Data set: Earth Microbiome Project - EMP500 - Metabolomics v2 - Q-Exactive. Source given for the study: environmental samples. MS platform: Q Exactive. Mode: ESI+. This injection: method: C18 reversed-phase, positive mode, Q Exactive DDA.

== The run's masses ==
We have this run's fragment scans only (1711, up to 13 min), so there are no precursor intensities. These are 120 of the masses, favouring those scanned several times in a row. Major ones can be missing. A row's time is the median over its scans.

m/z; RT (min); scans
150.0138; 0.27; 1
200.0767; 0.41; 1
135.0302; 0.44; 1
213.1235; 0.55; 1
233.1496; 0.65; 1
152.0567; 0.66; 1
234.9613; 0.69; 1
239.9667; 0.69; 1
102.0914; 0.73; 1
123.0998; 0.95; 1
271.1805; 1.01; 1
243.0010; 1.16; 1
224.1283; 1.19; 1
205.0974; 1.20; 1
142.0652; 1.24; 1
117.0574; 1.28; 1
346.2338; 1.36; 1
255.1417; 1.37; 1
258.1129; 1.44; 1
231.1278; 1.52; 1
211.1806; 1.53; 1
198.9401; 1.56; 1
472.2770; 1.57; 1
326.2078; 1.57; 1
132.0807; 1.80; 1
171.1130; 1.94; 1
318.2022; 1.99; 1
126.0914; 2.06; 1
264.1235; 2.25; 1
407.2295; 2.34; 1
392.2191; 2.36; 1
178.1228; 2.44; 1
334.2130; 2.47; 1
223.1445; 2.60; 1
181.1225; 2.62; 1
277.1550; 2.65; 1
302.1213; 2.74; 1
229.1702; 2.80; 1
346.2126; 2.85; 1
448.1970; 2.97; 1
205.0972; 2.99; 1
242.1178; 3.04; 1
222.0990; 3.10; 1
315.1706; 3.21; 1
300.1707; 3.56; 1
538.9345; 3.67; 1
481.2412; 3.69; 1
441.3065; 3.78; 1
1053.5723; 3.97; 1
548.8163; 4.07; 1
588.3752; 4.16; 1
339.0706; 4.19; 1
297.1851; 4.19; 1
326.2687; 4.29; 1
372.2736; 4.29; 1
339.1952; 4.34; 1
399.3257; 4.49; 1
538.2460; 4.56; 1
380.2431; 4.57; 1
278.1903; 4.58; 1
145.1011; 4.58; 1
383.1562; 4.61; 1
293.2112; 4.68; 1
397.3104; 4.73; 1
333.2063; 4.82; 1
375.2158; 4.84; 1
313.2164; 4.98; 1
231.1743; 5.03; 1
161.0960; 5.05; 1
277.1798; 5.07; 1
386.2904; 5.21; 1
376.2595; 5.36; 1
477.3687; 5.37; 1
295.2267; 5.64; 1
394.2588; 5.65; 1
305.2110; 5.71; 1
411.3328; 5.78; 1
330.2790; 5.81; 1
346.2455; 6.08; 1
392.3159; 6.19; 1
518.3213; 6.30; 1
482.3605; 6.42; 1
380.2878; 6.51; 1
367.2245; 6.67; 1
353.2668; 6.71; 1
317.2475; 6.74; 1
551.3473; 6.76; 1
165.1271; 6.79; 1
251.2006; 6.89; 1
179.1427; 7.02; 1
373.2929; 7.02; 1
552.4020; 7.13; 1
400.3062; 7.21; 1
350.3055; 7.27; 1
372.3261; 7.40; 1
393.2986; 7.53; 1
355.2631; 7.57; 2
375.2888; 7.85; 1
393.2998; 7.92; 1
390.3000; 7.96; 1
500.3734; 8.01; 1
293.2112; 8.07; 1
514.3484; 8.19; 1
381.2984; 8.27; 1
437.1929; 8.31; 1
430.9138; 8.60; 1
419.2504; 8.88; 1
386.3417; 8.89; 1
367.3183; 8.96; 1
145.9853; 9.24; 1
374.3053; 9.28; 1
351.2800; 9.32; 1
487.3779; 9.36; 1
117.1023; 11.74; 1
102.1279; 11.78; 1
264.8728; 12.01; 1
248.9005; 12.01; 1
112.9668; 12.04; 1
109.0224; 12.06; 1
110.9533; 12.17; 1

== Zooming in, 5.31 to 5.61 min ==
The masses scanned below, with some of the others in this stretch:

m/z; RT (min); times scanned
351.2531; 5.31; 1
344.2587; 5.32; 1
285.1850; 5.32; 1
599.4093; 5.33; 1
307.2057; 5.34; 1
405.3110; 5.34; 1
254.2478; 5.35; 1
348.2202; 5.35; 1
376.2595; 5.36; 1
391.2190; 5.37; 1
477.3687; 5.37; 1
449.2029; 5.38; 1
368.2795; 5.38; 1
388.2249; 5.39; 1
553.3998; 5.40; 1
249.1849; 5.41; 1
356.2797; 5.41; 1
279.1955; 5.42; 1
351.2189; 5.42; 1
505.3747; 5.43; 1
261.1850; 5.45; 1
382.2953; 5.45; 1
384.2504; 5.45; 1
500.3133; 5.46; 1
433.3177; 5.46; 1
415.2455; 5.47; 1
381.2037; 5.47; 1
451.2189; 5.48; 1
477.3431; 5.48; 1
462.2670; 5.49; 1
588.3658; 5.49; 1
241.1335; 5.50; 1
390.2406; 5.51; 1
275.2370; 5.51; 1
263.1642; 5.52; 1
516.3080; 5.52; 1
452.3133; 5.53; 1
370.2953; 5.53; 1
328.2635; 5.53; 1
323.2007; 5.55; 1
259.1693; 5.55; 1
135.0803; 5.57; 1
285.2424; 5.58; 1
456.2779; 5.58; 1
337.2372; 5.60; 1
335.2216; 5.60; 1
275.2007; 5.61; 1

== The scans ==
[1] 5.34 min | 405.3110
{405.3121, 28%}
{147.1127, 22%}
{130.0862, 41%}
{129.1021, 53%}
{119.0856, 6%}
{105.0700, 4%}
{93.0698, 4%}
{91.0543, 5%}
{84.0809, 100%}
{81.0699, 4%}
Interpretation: FA 18:4 amide of lysine, C24H40N2O3, [M+H]+ (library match).
Fragment ions:
  405.3121 C24H41N2O3+ precursor
  147.1127 C6H15N2O2+
  130.0862 C6H12NO2+
  129.1021 C6H13N2O+
  119.0856 C9H11+
  105.0700 C8H9+
  93.0698 C7H9+
  91.0543 C7H7+
  84.0809 C5H10N+
  81.0699 C6H9+

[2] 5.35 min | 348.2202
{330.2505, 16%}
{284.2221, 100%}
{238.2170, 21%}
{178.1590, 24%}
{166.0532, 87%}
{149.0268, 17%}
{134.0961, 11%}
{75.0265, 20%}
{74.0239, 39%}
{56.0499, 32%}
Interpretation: C17H34NO4S+; most likely C17H33NO4S as [M+H]+. No structure assigned. Likely class: Carboxylic acids and derivatives.
Fragment ions:
  284.2221 C16H30NO3+
  238.2170 C15H28NO+
  178.1590 C12H20N+
  166.0532 C5H12NO3S+
  149.0268 C5H9O3S+
  134.0961 C9H12N+
  75.0265 C3H7S+
  74.0239 C2H4NO2+
  56.0499 C3H6N+

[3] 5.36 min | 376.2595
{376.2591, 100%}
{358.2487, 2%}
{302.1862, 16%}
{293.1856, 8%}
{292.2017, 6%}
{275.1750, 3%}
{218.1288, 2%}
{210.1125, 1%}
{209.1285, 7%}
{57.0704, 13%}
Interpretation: Likely CC(C)(C)C(=O)Nc1cc(NC(=O)C(C)(C)C)cc(NC(=O)C(C)(C)C)c1 (C21H33N3O3, [M+H]+). Likely class: Benzene and substituted derivatives.
Fragment ions:
  376.2591 C21H34N3O3+ precursor
  358.2487 C21H32N3O2+
  302.1862 C17H24N3O2+
  293.1856 C16H25N2O3+
  292.2017 C16H26N3O2+
  275.1750 C16H23N2O2+
  218.1288 C12H16N3O+
  210.1125 C11H16NO3+
  209.1285 C11H17N2O2+
  57.0704 C4H9+
Structure candidates for C21H33N3O3 [M+H]+, most likely first:
  CC(C)(C)C(=O)Nc1cc(NC(=O)C(C)(C)C)cc(NC(=O)C(C)(C)C)c1: 0.75
  something else: 0.25

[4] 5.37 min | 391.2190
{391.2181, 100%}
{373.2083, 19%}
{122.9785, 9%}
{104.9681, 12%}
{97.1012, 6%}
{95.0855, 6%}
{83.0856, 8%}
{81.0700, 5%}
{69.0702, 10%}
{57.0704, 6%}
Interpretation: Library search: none. No formula scored well. Neutral losses: H2O to 373.2083. Small ions: 97.1012 C7H13+, 95.0855 C7H11+, 83.0856 C6H11+, 81.0700 C6H9+, 69.0702 C5H9+, 57.0704 C4H9+.

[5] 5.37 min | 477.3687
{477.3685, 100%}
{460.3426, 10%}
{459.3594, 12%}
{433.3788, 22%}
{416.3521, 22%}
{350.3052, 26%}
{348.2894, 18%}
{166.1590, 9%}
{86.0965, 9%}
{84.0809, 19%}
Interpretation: Composition C28H49N2O4+; not identified further.
Fragment ions:
  477.3685 C28H49N2O4+ precursor
  460.3426 C28H46NO4+
  459.3594 C28H47N2O3+
  433.3788 C27H49N2O2+
  416.3521 C27H46NO2+
  350.3052 C22H40NO2+
  348.2894 C22H38NO2+
  166.1590 C11H20N+
  86.0965 C5H12N+
  84.0809 C5H10N+

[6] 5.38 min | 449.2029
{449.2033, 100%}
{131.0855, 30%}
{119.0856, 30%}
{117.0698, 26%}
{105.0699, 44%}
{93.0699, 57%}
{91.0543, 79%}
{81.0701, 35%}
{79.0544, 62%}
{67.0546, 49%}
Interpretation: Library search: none. Formula candidates: C21H29N4O7+ 0.37. Small ions: 131.0855 C10H11+, 119.0856 C9H11+, 117.0698 C9H9+, 105.0699 C8H9+, 93.0699 C7H9+, 91.0543 C7H7+, 81.0701 C6H9+, 79.0544 C6H7+, 67.0546 C5H7+. Often a marker: 91.0543 (benzyl or tropylium); isomers are possible.

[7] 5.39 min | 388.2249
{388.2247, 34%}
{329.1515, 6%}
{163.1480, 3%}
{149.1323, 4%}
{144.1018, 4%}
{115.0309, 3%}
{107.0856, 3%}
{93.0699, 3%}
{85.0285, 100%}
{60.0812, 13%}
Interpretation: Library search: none. Formula candidates: C19H35NO5P+ 0.18. Small ions: 85.0285 C4H5O2+, 60.0812 C3H10N+. Often a marker: 85.0285 (the acylcarnitine marker); isomers are possible.

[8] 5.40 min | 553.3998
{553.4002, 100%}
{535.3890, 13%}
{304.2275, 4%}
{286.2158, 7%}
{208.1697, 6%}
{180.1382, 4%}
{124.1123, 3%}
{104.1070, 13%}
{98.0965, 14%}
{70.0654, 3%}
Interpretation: Best ion formula, uncertain: C34H53N2O4+.
Fragment ions:
  553.4002 C34H53N2O4+ precursor
  535.3890 C34H51N2O3+
  304.2275 C19H30NO2+
  286.2158 C19H28NO+
  208.1697 C13H22NO+
  180.1382 C11H18NO+
  124.1123 C8H14N+
  104.1070 C5H14NO+
  98.0965 C6H12N+
  70.0654 C4H8N+

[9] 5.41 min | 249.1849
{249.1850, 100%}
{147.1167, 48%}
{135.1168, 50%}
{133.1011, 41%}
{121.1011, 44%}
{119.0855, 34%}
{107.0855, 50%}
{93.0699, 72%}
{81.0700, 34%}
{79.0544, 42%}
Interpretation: Composition C16H25O2+; not identified further.
Fragment ions:
  249.1850 C16H25O2+ precursor
  147.1167 C11H15+
  135.1168 C10H15+
  133.1011 C10H13+
  121.1011 C9H13+
  119.0855 C9H11+
  107.0855 C8H11+
  93.0699 C7H9+
  81.0700 C6H9+
  79.0544 C6H7+

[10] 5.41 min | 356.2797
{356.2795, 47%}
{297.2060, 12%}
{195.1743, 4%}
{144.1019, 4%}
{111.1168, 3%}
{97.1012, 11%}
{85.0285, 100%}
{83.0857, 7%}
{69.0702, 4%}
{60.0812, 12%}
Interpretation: [M+H]+ of CAR 13:1, C20H37NO4 (rule-based lipid annotation). Double-bond position and branching are not determined.
Fragment ions:
  356.2795 C20H38NO4+ precursor
  297.2060 C17H29O4+
  195.1743 C13H23O+
  97.1012 C7H13+
  85.0285 C4H5O2+
  83.0857 C6H11+
  69.0702 C5H9+
  60.0812 C3H10N+

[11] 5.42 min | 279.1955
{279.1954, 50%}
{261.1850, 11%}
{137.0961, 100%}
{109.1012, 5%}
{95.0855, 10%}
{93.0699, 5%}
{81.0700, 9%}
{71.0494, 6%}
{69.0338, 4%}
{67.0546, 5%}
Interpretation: Composition C17H27O3+; not identified further.
Fragment ions:
  279.1954 C17H27O3+ precursor
  261.1850 C17H25O2+
  137.0961 C9H13O+
  109.1012 C8H13+
  95.0855 C7H11+
  93.0699 C7H9+
  81.0700 C6H9+
  71.0494 C4H7O+
  69.0338 C4H5O+
  67.0546 C5H7+

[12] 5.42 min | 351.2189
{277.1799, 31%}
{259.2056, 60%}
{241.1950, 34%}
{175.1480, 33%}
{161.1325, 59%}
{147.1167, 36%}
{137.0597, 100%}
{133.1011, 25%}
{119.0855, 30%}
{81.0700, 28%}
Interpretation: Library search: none. No formula scored well. Small ions: 161.1325 C12H17+, 147.1167 C11H15+, 137.0597 C8H9O2+, 133.1011 C10H13+, 119.0855 C9H11+, 81.0700 C6H9+.

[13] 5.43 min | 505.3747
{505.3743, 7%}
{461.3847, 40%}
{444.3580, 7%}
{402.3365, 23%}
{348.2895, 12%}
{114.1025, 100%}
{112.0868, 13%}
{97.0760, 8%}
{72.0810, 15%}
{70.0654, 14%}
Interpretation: Formula only (level 4): C28H48N4O4, [M+H]+.
Fragment ions:
  505.3743 C28H49N4O4+ precursor
  461.3847 C27H49N4O2+
  444.3580 C27H46N3O2+
  402.3365 C26H44NO2+
  348.2895 C22H38NO2+
  114.1025 C5H12N3+
  112.0868 C5H10N3+
  97.0760 C5H9N2+
  72.0810 C4H10N+
  70.0654 C4H8N+

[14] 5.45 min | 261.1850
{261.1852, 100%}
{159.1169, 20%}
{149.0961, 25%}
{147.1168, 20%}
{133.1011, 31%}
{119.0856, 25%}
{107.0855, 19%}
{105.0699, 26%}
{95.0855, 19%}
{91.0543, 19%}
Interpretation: Composition C17H25O2+; not identified further.
Fragment ions:
  261.1852 C17H25O2+ precursor
  159.1169 C12H15+
  149.0961 C10H13O+
  147.1168 C11H15+
  133.1011 C10H13+
  119.0856 C9H11+
  107.0855 C8H11+
  105.0699 C8H9+
  95.0855 C7H11+
  91.0543 C7H7+

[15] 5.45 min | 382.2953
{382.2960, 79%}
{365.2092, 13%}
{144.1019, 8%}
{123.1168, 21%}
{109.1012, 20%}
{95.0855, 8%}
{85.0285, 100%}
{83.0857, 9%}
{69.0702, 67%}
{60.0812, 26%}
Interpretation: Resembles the [M+H]+ spectrum of CAR 18:2 (m/z 424.3421); the precursor differs by -C3H6. So [M+H]+ of C22H39NO4. Probably C3H6 fewer (shorter chain); the site is not known. The formula is firmer than the structure.
Fragment ions:
  382.2960 C22H40NO4+ precursor
  144.1019 C7H14NO2+
  123.1168 C9H15+
  109.1012 C8H13+
  95.0855 C7H11+
  85.0285 C4H5O2+
  83.0857 C6H11+
  69.0702 C5H9+
  60.0812 C3H10N+

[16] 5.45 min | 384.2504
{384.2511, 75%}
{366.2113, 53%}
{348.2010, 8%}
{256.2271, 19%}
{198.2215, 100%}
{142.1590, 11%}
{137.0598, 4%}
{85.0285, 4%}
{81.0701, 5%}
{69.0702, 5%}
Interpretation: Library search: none. No formula scored well. Small ions: 142.1590 C9H20N+, 69.0702 C5H9+.

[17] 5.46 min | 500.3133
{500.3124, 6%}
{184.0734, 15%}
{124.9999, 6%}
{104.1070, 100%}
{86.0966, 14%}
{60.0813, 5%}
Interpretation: Composition C26H47NO6P+; not identified further.
Fragment ions:
  500.3124 C26H47NO6P+ precursor
  184.0734 C5H15NO4P+
  124.9999 C2H6O4P+
  104.1070 C5H14NO+
  86.0966 C5H12N+
  60.0813 C3H10N+

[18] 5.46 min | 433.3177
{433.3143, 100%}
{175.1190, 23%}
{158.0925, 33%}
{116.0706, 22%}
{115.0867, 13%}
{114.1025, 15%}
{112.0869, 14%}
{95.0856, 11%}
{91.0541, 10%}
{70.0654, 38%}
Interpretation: C24H40N4O3, seen as [M+H]+: FA 18:4 amide of arginine.
Fragment ions:
  433.3143 C24H41N4O3+ precursor
  175.1190 C6H15N4O2+
  158.0925 C6H12N3O2+
  116.0706 C5H10NO2+
  115.0867 C5H11N2O+
  114.1025 C5H12N3+
  112.0869 C5H10N3+
  95.0856 C7H11+
  91.0541 C7H7+
  70.0654 C4H8N+

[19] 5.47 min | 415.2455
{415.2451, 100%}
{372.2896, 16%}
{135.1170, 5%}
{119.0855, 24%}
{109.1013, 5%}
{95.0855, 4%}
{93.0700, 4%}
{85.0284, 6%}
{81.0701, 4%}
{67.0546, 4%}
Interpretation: C23H36NaO5+; most likely C23H36O5 as [M+Na]+. No structure assigned.
Fragment ions:
  415.2451 C23H36NaO5+ precursor
  135.1170 C10H15+
  119.0855 C9H11+
  109.1013 C8H13+
  95.0855 C7H11+
  93.0700 C7H9+
  85.0284 C4H5O2+
  81.0701 C6H9+
  67.0546 C5H7+

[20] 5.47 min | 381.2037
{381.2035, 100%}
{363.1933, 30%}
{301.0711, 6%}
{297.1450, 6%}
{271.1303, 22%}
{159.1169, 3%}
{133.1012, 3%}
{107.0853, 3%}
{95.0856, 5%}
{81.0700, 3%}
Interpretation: C22H30NaO4+; most likely C22H30O4 as [M+Na]+. No structure assigned.
Fragment ions:
  381.2035 C22H30NaO4+ precursor
  363.1933 C22H28NaO3+
  271.1303 C15H20NaO3+
  159.1169 C12H15+
  133.1012 C10H13+
  107.0853 C8H11+
  95.0856 C7H11+
  81.0700 C6H9+

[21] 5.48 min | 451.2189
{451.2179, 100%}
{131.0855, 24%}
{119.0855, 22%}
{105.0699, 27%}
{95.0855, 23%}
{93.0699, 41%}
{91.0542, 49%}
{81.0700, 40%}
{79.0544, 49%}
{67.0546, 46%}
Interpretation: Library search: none. Formula candidates: C21H31N4O7+ 0.72. If right, neutral C21H30N4O7, [M+H]+. Under C21H31N4O7+: assigned product ions: 131.0855 C10H11+, 119.0855 C9H11+, 105.0699 C8H9+, 95.0855 C7H11+, 93.0699 C7H9+, 91.0542 C7H7+, 81.0700 C6H9+, 79.0544 C6H7+, 67.0546 C5H7+.

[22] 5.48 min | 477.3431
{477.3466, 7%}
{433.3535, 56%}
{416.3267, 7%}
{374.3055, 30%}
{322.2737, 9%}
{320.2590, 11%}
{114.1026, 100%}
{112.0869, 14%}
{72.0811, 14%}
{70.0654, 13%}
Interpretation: Composition C26H45N4O4+; not identified further.
Fragment ions:
  477.3466 C26H45N4O4+ precursor
  433.3535 C25H45N4O2+
  416.3267 C25H42N3O2+
  374.3055 C24H40NO2+
  322.2737 C20H36NO2+
  320.2590 C20H34NO2+
  114.1026 C5H12N3+
  112.0869 C5H10N3+
  72.0811 C4H10N+
  70.0654 C4H8N+

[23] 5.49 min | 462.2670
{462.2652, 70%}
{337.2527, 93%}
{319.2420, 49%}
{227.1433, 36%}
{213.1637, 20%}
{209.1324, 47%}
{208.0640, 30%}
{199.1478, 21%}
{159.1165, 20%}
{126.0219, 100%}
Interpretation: Best ion formula, uncertain: C26H40NO4S+.
Fragment ions:
  462.2652 C26H40NO4S+ precursor
  337.2527 C24H33O+
  319.2420 C24H31+
  227.1433 C16H19O+
  213.1637 C16H21+
  209.1324 C16H17+
  208.0640 C7H14NO4S+
  199.1478 C15H19+
  159.1165 C12H15+
  126.0219 C2H8NO3S+

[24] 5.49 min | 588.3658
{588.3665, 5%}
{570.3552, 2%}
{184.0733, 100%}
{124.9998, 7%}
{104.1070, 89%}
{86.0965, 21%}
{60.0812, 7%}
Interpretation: [M+H]+ of PC 22:3, C30H54NO8P.
Fragment ions:
  588.3665 C30H55NO8P+ precursor
  184.0733 C5H15NO4P+
  124.9998 C2H6O4P+
  104.1070 C5H14NO+
  86.0965 C5H12N+
  60.0812 C3H10N+

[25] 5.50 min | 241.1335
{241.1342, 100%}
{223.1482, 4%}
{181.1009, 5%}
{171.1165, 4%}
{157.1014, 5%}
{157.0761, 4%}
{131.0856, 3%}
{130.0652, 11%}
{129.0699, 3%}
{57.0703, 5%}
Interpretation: Tentatively Labradorin 1, CC(C)Cc1ncc(-c2c[nH]c3ccccc23)o1 or a related isomer (C15H16N2O, [M+H]+).
Fragment ions:
  241.1342 C15H17N2O+ precursor
  181.1009 C14H13+
  171.1165 C13H15+
  157.1014 C12H13+
  157.0761 C10H9N2+
  131.0856 C10H11+
  130.0652 C9H8N+
  129.0699 C10H9+
  57.0703 C4H9+
Structure candidates for C15H16N2O [M+H]+, most likely first:
  Labradorin 1, CC(C)Cc1ncc(-c2c[nH]c3ccccc23)o1: 0.40
  something else: 0.60

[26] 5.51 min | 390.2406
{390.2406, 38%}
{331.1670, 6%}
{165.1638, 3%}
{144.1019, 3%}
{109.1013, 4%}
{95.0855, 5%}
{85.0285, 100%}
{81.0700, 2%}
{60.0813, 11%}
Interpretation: Best ion formula, uncertain: C19H37NO5P+. This ion alone may not settle the call.
Fragment ions:
  390.2406 C19H37NO5P+ precursor
  331.1670 C16H28O5P+
  95.0855 C7H11+
  85.0285 C4H5O2+
  60.0813 C3H10N+

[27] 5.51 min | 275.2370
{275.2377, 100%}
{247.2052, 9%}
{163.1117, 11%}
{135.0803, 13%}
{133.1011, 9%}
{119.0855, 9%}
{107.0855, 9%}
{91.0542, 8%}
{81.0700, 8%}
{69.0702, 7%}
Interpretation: Composition C19H31O+; not identified further.
Fragment ions:
  275.2377 C19H31O+ precursor
  247.2052 C17H27O+
  163.1117 C11H15O+
  135.0803 C9H11O+
  133.1011 C10H13+
  119.0855 C9H11+
  107.0855 C8H11+
  91.0542 C7H7+
  81.0700 C6H9+
  69.0702 C5H9+

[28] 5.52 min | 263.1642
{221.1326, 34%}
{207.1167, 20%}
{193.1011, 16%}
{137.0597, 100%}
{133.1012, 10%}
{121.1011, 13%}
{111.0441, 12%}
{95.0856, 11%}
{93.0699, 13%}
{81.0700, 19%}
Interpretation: Composition C16H23O3+; not identified further.
Fragment ions:
  193.1011 C15H13+
  137.0597 C8H9O2+
  133.1012 C10H13+
  121.1011 C9H13+
  111.0441 C6H7O2+
  95.0856 C7H11+
  93.0699 C7H9+
  81.0700 C6H9+
Structure candidates for C16H24O4 [M+H-H2O]+, most likely first:
  CC1CCCC=CC2CC(O)CC2C(O)C=CC(=O)O1: 0.14
  something else: 0.86

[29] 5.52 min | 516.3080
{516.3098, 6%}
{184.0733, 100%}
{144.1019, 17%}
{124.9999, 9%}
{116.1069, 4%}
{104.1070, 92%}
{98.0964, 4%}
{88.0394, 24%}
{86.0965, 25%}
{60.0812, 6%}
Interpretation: Lipid: LPC 18:4 (C26H46NO7P, [M+H]+).
Fragment ions:
  516.3098 C26H47NO7P+ precursor
  184.0733 C5H15NO4P+
  144.1019 C7H14NO2+
  124.9999 C2H6O4P+
  104.1070 C5H14NO+
  98.0964 C6H12N+
  88.0394 C3H6NO2+
  86.0965 C5H12N+
  60.0812 C3H10N+

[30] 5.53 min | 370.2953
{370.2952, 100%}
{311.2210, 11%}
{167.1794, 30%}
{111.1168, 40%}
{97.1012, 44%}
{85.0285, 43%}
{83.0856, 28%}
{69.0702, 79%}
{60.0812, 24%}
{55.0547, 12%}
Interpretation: acylcarnitine; CAR 14:1; C21H39NO4; [M+H]+. Double-bond position and branching are not determined.
Fragment ions:
  370.2952 C21H40NO4+ precursor
  311.2210 C18H31O4+
  167.1794 C12H23+
  111.1168 C8H15+
  97.1012 C7H13+
  85.0285 C4H5O2+
  83.0856 C6H11+
  69.0702 C5H9+
  60.0812 C3H10N+
  55.0547 C4H7+

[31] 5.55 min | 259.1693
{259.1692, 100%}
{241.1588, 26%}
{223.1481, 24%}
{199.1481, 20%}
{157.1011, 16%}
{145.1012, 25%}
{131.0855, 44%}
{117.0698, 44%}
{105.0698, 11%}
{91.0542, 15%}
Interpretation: Composition C17H23O2+; not identified further.
Fragment ions:
  259.1692 C17H23O2+ precursor
  241.1588 C17H21O+
  223.1481 C17H19+
  199.1481 C15H19+
  157.1011 C12H13+
  145.1012 C11H13+
  131.0855 C10H11+
  117.0698 C9H9+
  105.0698 C8H9+
  91.0542 C7H7+

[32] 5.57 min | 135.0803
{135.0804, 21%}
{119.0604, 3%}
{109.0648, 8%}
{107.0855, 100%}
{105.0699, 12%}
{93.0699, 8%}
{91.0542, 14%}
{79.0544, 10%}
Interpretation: Composition C9H11O+; not identified further.
Fragment ions:
  135.0804 C9H11O+ precursor
  109.0648 C7H9O+
  107.0855 C8H11+
  105.0699 C8H9+
  93.0699 C7H9+
  91.0542 C7H7+
  79.0544 C6H7+

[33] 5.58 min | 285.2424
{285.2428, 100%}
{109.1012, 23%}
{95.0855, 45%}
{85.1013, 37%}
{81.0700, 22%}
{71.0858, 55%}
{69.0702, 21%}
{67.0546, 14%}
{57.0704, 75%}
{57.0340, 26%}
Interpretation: Composition C17H33O3+; not identified further. Likely class: Glycerolipids.
Fragment ions:
  285.2428 C17H33O3+ precursor
  109.1012 C8H13+
  95.0855 C7H11+
  85.1013 C6H13+
  81.0700 C6H9+
  71.0858 C5H11+
  69.0702 C5H9+
  67.0546 C5H7+
  57.0704 C4H9+
  57.0340 C3H5O+

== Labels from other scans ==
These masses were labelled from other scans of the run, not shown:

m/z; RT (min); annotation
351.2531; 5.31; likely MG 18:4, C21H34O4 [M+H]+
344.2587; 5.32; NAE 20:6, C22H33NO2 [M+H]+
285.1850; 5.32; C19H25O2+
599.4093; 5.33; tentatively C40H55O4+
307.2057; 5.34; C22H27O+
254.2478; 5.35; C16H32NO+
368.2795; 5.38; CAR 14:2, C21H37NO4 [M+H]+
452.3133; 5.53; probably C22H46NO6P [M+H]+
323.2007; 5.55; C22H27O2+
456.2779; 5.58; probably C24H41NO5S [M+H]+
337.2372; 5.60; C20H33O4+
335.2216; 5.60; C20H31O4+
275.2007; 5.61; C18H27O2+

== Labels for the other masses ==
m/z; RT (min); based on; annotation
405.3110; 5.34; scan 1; putatively FA 18:4 amide of lysine, C24H40N2O3 [M+H]+
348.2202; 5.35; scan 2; probably C17H33NO4S [M+H]+
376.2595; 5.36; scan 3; likely CC(C)(C)C(=O)Nc1cc(NC(=O)C(C)(C)C)cc(NC(=O)C(C)(C)C)c1, C21H33N3O3 [M+H]+, usually a lab contaminant
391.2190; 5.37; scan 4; unknown
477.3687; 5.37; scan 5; C28H49N2O4+
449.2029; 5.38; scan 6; unknown
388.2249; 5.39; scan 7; unknown
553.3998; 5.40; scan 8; tentatively C34H53N2O4+
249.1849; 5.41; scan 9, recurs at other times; C16H25O2+ (perhaps background, or a peak's tail)
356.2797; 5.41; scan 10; CAR 13:1, C20H37NO4 [M+H]+
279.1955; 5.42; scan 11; C17H27O3+
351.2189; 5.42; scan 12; unknown
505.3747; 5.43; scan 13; probably C28H48N4O4 [M+H]+
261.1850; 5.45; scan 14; C17H25O2+
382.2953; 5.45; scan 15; probably C22H39NO4 [M+H]+
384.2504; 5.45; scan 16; unknown
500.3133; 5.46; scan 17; C26H47NO6P+
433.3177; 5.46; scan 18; putatively FA 18:4 amide of arginine, C24H40N4O3 [M+H]+
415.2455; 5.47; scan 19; probably C23H36O5 [M+Na]+
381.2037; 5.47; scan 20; probably C22H30O4 [M+Na]+
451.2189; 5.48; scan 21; unknown
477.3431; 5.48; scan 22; C26H45N4O4+
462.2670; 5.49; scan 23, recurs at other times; tentatively C26H40NO4S+ (perhaps background, or a peak's tail)
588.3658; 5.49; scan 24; PC 22:3, C30H54NO8P [M+H]+
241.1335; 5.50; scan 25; tentatively Labradorin 1 or an isomer, C15H16N2O [M+H]+
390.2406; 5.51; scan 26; tentatively C19H37NO5P+
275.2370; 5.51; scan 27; C19H31O+
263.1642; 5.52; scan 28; C16H23O3+
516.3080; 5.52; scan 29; LPC 18:4, C26H46NO7P [M+H]+
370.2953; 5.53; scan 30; CAR 14:1, C21H39NO4 [M+H]+
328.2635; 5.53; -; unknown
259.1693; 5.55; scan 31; C17H23O2+
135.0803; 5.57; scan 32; C9H11O+
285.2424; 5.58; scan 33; C17H33O3+